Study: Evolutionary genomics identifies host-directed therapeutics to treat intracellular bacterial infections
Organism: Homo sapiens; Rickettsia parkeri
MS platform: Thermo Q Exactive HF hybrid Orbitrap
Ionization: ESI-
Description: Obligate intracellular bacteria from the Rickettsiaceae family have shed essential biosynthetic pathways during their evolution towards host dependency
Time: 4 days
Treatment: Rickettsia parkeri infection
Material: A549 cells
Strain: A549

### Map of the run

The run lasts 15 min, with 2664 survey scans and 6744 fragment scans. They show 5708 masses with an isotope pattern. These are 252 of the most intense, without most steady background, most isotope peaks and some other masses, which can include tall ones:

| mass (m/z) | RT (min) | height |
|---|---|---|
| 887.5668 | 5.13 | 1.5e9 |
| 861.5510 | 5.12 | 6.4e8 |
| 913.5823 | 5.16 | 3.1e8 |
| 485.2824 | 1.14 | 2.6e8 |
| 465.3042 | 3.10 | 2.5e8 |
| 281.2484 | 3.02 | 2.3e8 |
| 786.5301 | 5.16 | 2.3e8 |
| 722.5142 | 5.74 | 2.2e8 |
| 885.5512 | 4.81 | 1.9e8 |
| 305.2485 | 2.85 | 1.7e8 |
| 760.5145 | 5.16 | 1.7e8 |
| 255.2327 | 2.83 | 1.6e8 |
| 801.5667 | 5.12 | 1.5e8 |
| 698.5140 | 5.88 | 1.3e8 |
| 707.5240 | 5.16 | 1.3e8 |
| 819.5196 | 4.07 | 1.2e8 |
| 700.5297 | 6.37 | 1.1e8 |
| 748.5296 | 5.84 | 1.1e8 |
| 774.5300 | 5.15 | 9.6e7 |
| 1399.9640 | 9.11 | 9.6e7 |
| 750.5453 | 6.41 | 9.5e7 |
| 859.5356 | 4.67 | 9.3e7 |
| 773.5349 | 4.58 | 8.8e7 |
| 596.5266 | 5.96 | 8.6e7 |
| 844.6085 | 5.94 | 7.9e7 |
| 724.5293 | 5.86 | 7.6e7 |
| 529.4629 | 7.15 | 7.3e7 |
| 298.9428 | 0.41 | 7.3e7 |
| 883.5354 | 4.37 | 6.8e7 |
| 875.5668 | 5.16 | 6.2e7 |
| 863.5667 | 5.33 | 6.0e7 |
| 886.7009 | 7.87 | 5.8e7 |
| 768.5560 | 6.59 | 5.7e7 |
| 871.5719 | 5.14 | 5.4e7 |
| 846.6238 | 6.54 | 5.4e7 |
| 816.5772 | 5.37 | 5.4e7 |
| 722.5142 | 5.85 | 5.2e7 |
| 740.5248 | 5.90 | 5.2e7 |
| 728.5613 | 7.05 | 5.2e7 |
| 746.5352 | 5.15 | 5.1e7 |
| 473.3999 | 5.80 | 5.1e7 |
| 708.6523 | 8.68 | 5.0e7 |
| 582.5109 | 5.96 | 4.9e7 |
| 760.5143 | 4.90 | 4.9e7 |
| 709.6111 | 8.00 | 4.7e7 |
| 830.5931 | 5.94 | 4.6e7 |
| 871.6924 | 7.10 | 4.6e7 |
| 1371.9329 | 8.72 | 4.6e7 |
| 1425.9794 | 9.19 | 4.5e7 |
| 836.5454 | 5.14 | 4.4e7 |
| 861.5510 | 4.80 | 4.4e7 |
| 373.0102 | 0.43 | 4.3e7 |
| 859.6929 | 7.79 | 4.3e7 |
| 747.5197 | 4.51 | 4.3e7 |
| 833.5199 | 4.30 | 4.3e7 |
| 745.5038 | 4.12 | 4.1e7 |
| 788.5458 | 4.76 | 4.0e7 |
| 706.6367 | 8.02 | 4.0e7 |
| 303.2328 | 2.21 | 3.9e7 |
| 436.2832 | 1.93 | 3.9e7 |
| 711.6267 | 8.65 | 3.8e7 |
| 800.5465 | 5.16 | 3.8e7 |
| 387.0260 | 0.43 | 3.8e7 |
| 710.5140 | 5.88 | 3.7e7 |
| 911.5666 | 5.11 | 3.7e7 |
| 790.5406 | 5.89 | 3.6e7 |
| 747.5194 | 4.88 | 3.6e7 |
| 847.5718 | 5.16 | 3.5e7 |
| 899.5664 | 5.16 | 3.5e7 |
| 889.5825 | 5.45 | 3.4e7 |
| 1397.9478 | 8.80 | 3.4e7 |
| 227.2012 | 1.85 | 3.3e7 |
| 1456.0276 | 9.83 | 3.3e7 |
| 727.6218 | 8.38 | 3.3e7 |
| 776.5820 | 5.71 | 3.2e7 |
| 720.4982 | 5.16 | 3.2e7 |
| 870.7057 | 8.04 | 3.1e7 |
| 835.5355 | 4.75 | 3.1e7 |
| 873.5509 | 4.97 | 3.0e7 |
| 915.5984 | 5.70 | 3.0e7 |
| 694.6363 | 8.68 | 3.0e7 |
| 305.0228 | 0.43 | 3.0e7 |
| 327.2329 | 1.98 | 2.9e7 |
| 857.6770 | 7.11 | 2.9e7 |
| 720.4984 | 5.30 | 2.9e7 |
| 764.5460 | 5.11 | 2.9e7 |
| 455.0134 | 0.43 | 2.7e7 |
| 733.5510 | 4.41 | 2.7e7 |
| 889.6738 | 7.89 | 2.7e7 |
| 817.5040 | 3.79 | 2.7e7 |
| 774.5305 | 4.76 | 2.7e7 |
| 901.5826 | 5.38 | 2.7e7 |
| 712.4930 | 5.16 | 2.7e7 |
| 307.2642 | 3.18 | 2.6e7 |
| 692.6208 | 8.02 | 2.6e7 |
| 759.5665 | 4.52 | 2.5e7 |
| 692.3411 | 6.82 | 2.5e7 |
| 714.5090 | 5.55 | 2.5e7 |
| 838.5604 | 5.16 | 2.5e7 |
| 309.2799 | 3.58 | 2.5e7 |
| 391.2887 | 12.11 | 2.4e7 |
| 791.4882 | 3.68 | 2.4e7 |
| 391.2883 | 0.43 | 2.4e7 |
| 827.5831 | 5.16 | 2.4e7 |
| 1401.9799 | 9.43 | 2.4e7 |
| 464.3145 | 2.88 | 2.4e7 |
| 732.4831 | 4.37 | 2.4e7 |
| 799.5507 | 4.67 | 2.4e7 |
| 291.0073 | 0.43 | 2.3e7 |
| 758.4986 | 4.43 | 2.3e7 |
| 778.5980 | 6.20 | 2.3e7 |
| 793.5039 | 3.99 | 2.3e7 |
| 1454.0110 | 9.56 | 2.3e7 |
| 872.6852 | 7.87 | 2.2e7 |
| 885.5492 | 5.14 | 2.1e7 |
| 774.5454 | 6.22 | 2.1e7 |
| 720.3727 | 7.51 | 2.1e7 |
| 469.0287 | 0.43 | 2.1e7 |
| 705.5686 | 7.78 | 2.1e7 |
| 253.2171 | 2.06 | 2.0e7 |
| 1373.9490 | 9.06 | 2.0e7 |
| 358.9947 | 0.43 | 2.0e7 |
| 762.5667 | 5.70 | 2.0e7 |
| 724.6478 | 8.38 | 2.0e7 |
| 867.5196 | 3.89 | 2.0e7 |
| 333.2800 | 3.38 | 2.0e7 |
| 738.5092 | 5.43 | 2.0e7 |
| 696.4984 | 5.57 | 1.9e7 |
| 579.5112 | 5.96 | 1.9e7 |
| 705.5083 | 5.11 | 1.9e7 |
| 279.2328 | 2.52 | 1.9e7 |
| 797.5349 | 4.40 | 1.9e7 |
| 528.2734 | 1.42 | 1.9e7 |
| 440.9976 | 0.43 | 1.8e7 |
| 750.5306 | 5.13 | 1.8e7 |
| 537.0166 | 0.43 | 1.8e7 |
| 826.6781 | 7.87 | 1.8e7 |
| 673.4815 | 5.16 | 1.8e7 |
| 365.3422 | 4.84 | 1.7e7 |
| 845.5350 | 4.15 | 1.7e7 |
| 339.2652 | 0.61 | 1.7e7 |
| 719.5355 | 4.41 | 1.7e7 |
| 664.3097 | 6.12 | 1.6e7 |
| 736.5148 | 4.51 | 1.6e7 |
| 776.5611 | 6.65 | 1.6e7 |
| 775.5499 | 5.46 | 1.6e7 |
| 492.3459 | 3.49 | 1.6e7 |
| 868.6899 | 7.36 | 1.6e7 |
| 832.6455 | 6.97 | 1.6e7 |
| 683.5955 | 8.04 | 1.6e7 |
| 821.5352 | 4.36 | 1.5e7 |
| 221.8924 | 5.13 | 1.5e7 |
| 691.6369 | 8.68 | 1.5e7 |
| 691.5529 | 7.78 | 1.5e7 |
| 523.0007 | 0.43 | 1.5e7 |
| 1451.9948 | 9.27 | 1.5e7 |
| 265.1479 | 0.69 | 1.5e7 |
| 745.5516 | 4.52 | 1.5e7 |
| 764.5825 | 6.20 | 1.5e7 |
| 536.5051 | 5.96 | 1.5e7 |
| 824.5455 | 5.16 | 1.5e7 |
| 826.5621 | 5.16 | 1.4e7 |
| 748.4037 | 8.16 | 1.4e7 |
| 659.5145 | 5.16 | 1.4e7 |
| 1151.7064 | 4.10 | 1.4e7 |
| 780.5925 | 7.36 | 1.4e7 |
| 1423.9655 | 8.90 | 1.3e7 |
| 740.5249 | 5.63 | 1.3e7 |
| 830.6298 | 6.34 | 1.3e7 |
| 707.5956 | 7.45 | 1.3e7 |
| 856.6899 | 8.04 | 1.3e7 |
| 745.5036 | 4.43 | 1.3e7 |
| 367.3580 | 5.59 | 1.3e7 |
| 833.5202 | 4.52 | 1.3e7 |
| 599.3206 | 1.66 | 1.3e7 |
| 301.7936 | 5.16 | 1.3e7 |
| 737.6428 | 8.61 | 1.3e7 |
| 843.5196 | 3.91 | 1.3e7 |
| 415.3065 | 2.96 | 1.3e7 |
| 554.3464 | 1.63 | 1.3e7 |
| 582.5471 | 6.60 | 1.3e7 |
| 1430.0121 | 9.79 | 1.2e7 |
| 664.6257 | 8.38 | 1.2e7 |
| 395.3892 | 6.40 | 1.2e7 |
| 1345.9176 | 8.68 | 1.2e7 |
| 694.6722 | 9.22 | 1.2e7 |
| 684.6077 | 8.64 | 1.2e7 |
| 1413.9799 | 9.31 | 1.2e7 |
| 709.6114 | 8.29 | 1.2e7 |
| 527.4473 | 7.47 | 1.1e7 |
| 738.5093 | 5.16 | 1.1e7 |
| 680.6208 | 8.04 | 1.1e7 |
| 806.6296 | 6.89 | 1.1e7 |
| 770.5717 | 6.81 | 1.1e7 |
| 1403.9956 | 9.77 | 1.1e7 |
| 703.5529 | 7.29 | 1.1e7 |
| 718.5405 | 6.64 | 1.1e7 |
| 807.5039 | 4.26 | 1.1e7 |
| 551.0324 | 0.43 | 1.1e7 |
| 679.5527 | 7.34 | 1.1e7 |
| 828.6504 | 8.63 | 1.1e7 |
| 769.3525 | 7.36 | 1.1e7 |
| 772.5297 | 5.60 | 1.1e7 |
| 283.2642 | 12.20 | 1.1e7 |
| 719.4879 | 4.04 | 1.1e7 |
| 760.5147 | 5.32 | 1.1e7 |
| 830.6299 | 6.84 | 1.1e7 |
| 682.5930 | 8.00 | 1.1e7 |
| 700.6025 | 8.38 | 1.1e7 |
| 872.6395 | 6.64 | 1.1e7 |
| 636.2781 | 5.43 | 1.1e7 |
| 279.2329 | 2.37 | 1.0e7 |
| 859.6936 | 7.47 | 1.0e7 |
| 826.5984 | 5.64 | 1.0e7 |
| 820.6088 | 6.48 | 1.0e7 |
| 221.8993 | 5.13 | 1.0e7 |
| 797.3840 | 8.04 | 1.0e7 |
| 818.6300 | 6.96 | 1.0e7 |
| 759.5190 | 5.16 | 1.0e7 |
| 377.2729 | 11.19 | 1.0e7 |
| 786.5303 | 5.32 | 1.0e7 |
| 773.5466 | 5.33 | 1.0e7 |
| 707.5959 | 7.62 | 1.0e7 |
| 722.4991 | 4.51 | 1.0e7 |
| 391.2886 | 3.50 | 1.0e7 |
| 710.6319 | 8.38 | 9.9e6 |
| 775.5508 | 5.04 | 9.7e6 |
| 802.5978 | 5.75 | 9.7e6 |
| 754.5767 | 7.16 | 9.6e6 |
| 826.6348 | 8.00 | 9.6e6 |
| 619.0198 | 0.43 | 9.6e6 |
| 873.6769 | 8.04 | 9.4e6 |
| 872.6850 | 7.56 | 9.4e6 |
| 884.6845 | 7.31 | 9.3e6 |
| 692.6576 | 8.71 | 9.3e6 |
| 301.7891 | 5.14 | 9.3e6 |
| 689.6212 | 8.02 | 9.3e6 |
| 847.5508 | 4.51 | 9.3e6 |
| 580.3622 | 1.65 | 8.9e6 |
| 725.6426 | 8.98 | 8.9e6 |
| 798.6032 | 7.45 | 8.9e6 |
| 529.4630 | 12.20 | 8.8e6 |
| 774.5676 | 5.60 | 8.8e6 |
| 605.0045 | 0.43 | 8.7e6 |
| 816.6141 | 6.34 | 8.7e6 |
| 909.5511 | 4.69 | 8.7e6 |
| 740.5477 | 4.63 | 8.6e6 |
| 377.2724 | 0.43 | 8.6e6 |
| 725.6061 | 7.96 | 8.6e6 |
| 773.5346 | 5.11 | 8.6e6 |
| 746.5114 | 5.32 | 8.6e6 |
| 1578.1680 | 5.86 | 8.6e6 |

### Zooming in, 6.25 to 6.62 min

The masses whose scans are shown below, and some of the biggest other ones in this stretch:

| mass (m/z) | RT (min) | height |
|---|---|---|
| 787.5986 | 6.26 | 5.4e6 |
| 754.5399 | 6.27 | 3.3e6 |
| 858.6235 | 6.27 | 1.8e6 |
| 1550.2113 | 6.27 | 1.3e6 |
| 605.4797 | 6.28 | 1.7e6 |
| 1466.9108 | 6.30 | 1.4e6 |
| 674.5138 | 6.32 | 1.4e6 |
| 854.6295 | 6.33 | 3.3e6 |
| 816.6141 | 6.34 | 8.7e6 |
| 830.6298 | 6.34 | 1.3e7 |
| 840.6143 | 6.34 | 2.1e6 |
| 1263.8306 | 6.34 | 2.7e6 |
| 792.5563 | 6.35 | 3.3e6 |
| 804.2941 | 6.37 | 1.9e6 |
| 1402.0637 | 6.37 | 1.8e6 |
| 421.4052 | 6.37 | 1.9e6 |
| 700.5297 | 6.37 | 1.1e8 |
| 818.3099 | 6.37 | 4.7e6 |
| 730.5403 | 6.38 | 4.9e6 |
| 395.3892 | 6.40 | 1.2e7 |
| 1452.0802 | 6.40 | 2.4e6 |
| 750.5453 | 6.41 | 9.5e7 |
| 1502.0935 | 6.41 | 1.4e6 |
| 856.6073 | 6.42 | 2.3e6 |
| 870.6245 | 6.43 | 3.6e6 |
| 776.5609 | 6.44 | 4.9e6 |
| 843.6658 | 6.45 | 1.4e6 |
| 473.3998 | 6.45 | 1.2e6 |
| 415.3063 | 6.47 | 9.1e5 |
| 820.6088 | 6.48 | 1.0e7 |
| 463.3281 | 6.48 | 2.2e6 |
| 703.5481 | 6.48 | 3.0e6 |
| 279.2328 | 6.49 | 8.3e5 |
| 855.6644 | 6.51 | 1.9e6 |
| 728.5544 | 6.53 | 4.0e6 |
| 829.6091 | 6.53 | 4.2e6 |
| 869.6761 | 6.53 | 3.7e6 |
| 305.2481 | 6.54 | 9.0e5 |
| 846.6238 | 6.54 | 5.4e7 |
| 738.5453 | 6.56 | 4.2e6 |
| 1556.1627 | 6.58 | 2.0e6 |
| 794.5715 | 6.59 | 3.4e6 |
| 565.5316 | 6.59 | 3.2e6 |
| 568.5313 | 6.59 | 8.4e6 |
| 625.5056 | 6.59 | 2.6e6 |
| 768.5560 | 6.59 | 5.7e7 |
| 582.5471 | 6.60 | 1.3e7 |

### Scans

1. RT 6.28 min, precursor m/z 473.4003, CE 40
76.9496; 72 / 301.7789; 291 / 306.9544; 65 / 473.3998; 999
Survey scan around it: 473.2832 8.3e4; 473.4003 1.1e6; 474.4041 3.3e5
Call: Ion formula probably C31H53O3-. This scan alone may not settle the call.

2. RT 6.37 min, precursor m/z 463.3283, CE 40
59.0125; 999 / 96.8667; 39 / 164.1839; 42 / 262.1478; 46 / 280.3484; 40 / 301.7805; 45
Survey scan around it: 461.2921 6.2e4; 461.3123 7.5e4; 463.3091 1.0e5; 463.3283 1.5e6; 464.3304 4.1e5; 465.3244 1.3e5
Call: Ion formula probably C24H47O8-.

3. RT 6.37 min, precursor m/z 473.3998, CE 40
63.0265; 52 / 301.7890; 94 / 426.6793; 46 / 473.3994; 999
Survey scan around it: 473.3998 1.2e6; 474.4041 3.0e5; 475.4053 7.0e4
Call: Ion formula probably C31H53O3-. This scan alone may not settle the call.

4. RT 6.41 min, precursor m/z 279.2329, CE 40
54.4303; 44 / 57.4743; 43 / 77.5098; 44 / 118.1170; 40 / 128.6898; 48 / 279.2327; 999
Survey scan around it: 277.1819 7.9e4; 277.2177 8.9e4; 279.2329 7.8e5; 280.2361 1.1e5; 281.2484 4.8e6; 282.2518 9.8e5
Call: Ion formula probably C18H31O2-. This scan alone may not settle the call.

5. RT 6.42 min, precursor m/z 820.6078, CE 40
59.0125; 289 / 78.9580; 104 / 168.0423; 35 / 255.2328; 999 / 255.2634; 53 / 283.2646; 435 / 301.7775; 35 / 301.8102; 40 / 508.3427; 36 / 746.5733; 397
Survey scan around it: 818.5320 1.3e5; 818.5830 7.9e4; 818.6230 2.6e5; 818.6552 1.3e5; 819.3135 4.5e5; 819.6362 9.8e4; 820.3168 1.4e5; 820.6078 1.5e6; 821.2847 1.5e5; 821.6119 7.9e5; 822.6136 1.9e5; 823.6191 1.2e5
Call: Fragments are those of a phosphatidylcholine. Mass fits PC 16:0_18:0, C42H84NO8P, as [M+CH3COO]-.
Peak assignments:
  283.2646: C18H35O2-
  255.2328: C16H31O2-
  78.9580: O3P-

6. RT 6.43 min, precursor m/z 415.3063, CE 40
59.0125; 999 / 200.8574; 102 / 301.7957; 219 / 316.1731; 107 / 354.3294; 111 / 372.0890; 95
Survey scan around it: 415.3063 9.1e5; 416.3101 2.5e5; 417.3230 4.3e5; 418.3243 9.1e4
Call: Ion formula probably C23H43O6-. This scan alone may not settle the call.

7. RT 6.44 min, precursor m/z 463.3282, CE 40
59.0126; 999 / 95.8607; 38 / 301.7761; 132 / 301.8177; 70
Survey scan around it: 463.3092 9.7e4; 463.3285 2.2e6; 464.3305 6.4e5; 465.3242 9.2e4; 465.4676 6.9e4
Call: Ion formula probably C24H47O8-. This scan alone may not settle the call.

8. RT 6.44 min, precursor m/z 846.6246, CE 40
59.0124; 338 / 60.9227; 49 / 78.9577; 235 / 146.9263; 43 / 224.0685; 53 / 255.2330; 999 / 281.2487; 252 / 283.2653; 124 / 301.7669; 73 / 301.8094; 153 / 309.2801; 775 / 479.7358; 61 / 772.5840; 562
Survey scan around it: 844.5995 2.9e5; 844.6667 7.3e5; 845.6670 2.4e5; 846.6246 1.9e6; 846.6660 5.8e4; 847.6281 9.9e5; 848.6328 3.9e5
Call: PC 16:0_20:1, C44H86NO8P, [M+CH3COO]-; phosphatidylcholine by its class-specific fragments. Chain lengths come from the fragments; sn-positions and double-bond positions are open.
Peak assignments:
  772.5840: C43H83NO8P- (loss of C3H6O2)
  309.2801: C20H37O2-
  281.2487: C18H33O2-
  255.2330: C16H31O2-
  224.0685: C7H15NO5P-

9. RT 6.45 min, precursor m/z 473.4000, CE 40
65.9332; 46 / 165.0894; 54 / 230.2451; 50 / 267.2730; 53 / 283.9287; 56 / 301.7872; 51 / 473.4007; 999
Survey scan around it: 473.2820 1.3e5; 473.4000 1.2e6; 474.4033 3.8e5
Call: Ion formula probably C31H53O3-. This scan alone may not settle the call.

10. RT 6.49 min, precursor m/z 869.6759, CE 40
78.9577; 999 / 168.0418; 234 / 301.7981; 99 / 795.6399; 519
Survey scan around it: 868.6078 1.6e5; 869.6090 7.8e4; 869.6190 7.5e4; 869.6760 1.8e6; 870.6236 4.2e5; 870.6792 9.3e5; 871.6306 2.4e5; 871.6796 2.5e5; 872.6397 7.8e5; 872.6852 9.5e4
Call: The ion is C49H94N2O8P-.

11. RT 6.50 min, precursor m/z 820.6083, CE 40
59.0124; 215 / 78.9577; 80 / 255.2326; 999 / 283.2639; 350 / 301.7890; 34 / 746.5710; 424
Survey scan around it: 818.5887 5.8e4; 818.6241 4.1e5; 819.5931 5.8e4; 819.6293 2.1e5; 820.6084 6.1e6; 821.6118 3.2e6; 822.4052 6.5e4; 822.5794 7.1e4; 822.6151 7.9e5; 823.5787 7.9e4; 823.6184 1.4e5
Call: Fragments are those of a phosphatidylcholine. Mass fits PC 16:0_18:0, C42H84NO8P, as [M+CH3COO]-. The spectrum gives chain length, not branching or attachment site.
Peak assignments:
  746.5710: C41H81NO8P- (loss of C3H6O2)
  283.2639: C18H35O2-
  255.2326: C16H31O2-

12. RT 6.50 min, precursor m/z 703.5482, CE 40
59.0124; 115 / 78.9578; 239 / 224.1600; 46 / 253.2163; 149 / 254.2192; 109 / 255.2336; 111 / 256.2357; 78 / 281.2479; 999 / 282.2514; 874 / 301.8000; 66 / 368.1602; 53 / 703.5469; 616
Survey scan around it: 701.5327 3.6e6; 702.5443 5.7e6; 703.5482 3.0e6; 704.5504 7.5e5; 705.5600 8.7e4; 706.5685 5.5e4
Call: The ion is C39H77NO7P-. The selected precursor is its M+1 isotope peak.

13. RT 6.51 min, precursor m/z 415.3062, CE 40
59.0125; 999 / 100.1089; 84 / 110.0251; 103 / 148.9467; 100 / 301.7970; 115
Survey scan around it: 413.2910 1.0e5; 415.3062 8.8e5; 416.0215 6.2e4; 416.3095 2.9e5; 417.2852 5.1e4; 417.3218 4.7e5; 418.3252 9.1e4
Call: Ion formula probably C23H43O6-. This scan alone may not settle the call.

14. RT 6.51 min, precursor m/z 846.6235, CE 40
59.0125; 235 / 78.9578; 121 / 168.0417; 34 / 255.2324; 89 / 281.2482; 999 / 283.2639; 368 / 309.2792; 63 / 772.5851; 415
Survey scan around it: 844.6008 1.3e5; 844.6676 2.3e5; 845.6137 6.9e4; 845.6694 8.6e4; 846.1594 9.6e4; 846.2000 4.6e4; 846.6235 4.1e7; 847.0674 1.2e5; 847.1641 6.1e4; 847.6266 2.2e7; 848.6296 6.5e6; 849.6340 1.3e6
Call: Level 3: PC 18:0_18:1 | C44H86NO8P | [M+CH3COO]-. Chain lengths come from the fragments; sn-positions and double-bond positions are open.
Peak assignments:
  772.5851: C43H83NO8P- (loss of C3H6O2)
  309.2792: C20H37O2-
  283.2639: C18H35O2-
  281.2482: C18H33O2-
  255.2324: C16H31O2-

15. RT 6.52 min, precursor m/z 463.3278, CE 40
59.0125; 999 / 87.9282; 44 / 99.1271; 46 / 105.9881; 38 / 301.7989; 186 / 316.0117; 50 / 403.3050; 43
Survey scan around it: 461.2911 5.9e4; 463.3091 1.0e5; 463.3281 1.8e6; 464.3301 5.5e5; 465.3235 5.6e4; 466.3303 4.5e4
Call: Ion formula probably C24H47O8-. This scan alone may not settle the call.

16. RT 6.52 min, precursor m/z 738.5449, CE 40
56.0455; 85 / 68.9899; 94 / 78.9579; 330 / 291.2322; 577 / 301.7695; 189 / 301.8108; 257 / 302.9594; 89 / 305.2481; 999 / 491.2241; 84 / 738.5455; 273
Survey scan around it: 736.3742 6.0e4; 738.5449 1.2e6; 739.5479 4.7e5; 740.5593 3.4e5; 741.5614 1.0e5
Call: Tentatively the lipid PC O-34:4 (C42H78NO7P, [M-H]-). This scan alone may not settle the call. (p = 0.69).
Peak assignments:
  738.5455: C42H77NO7P- precursor
  305.2481: C20H33O2-
  291.2322: C19H31O2-

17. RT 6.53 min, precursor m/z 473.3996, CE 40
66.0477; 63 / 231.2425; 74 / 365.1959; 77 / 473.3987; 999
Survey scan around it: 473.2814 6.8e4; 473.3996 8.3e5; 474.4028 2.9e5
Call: Ion formula probably C31H53O3-. This scan alone may not settle the call.

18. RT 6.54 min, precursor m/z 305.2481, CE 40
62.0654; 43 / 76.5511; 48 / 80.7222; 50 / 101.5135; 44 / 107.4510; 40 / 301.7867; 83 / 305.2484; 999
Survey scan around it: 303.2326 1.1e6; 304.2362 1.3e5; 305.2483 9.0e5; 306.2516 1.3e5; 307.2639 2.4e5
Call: Ion formula probably C20H33O2-. This scan alone may not settle the call.

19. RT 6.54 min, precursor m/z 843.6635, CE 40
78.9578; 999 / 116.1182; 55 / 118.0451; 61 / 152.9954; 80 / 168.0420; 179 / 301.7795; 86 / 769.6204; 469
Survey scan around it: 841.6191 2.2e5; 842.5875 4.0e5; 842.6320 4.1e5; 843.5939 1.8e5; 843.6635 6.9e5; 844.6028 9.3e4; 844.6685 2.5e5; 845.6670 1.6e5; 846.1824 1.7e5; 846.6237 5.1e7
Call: Ion formula probably C47H92N2O8P-.

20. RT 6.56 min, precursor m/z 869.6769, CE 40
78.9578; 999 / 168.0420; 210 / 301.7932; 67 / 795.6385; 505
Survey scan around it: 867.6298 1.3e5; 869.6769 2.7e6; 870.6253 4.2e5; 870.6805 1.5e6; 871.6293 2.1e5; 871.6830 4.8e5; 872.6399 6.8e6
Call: The ion is C49H94N2O8P-.

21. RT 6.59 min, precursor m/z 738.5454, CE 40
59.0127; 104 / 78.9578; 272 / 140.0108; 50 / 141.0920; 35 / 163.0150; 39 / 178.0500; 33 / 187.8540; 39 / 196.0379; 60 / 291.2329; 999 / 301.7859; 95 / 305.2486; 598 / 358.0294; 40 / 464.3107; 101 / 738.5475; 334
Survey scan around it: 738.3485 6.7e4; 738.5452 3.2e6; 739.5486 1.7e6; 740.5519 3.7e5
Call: Likely formula C42H78NO7P ([M-H]-, ion C42H77NO7P-). (p = 0.94). Likely class: Glycerophospholipids.
Peak assignments:
  738.5475: C42H77NO7P- precursor
  305.2486: C20H33O2-
  291.2329: C19H31O2-
  196.0379: C5H11NO5P-
  140.0108: C2H7NO4P-

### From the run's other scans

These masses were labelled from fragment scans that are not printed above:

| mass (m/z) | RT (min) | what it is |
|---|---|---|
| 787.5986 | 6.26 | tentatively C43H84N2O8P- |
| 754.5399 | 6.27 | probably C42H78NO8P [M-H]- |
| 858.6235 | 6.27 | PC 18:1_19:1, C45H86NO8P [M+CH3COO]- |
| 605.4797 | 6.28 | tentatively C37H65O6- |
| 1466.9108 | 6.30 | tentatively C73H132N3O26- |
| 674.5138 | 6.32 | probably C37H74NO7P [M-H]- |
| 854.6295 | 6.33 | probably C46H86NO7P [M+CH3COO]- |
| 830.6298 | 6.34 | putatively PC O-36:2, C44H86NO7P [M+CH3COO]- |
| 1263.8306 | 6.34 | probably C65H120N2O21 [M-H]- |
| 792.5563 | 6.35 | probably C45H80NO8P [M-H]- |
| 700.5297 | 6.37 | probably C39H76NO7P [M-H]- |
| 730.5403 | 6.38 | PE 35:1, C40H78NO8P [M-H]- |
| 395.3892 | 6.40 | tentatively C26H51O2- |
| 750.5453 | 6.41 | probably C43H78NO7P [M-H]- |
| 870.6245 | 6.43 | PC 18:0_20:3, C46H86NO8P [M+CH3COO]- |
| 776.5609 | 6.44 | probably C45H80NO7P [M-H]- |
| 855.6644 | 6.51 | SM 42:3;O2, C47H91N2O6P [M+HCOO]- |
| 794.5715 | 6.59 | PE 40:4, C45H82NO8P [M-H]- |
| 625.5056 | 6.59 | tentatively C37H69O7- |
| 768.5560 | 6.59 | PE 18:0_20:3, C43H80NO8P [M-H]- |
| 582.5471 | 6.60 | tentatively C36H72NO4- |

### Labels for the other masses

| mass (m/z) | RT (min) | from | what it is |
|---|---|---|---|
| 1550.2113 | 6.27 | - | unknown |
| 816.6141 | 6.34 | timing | probably [M+HCOO]- of the molecule that gives 830.6298 (putatively PC O-36:2) |
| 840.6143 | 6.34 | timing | probably [M+HCOO]- of the molecule that gives 854.6295 (C46H86NO7P) |
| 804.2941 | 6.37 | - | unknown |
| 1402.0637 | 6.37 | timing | probably [2M-H]- of the molecule that gives 700.5297 (C39H76NO7P) |
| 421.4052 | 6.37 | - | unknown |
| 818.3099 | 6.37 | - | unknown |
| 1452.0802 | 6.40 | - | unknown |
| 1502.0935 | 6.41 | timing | probably [2M-H]- of the molecule that gives 750.5453 (C43H78NO7P) |
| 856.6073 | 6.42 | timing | probably [M+HCOO]- of the molecule that gives 870.6245 (PC 18:0_20:3) |
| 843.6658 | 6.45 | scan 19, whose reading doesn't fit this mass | unknown |
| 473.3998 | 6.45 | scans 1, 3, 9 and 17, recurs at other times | tentatively C31H53O3- (perhaps background, or a peak's tail) |
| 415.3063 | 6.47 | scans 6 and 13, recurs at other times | tentatively C23H43O6- (perhaps background, or a peak's tail) |
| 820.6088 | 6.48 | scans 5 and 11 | PC 16:0_18:0, C42H84NO8P [M+CH3COO]- |
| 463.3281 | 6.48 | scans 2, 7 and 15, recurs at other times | tentatively C24H47O8- (perhaps background, or a peak's tail) |
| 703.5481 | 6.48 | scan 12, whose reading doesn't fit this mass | unknown |
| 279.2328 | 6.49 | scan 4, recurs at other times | tentatively C18H31O2- (perhaps background, or a peak's tail) |
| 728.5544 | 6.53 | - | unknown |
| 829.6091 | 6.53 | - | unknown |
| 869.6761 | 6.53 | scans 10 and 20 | probably C49H94N2O8P- |
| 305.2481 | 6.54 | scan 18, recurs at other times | tentatively C20H33O2- (perhaps background, or a peak's tail) |
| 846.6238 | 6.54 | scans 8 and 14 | PC 16:0_20:1, C44H86NO8P [M+CH3COO]- |
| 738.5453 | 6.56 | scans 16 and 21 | tentatively PC O-34:4, C42H78NO7P [M-H]- |
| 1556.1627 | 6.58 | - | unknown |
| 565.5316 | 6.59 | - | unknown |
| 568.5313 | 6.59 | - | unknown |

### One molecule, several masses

- At 6.33 min, 2 masses probably come from one molecule, C46H86NO7P: 854.6295 [M+CH3COO]- and 840.6143 [M+HCOO]-.
- At 6.34 min, 2 masses probably come from one molecule, putatively PC O-36:2 (C44H86NO7P): 830.6298 [M+CH3COO]- and 816.6141 [M+HCOO]-.
- At 6.37 min, 2 masses probably come from one molecule, C39H76NO7P: 700.5297 [M-H]- and 1402.0637 [2M-H]-.
- At 6.41 min, 2 masses probably come from one molecule, C43H78NO7P: 750.5453 [M-H]- and 1502.0935 [2M-H]-.
- At 6.43 min, 2 masses probably come from one molecule, PC 18:0_20:3 (C46H86NO8P): 870.6245 [M+CH3COO]- and 856.6073 [M+HCOO]-.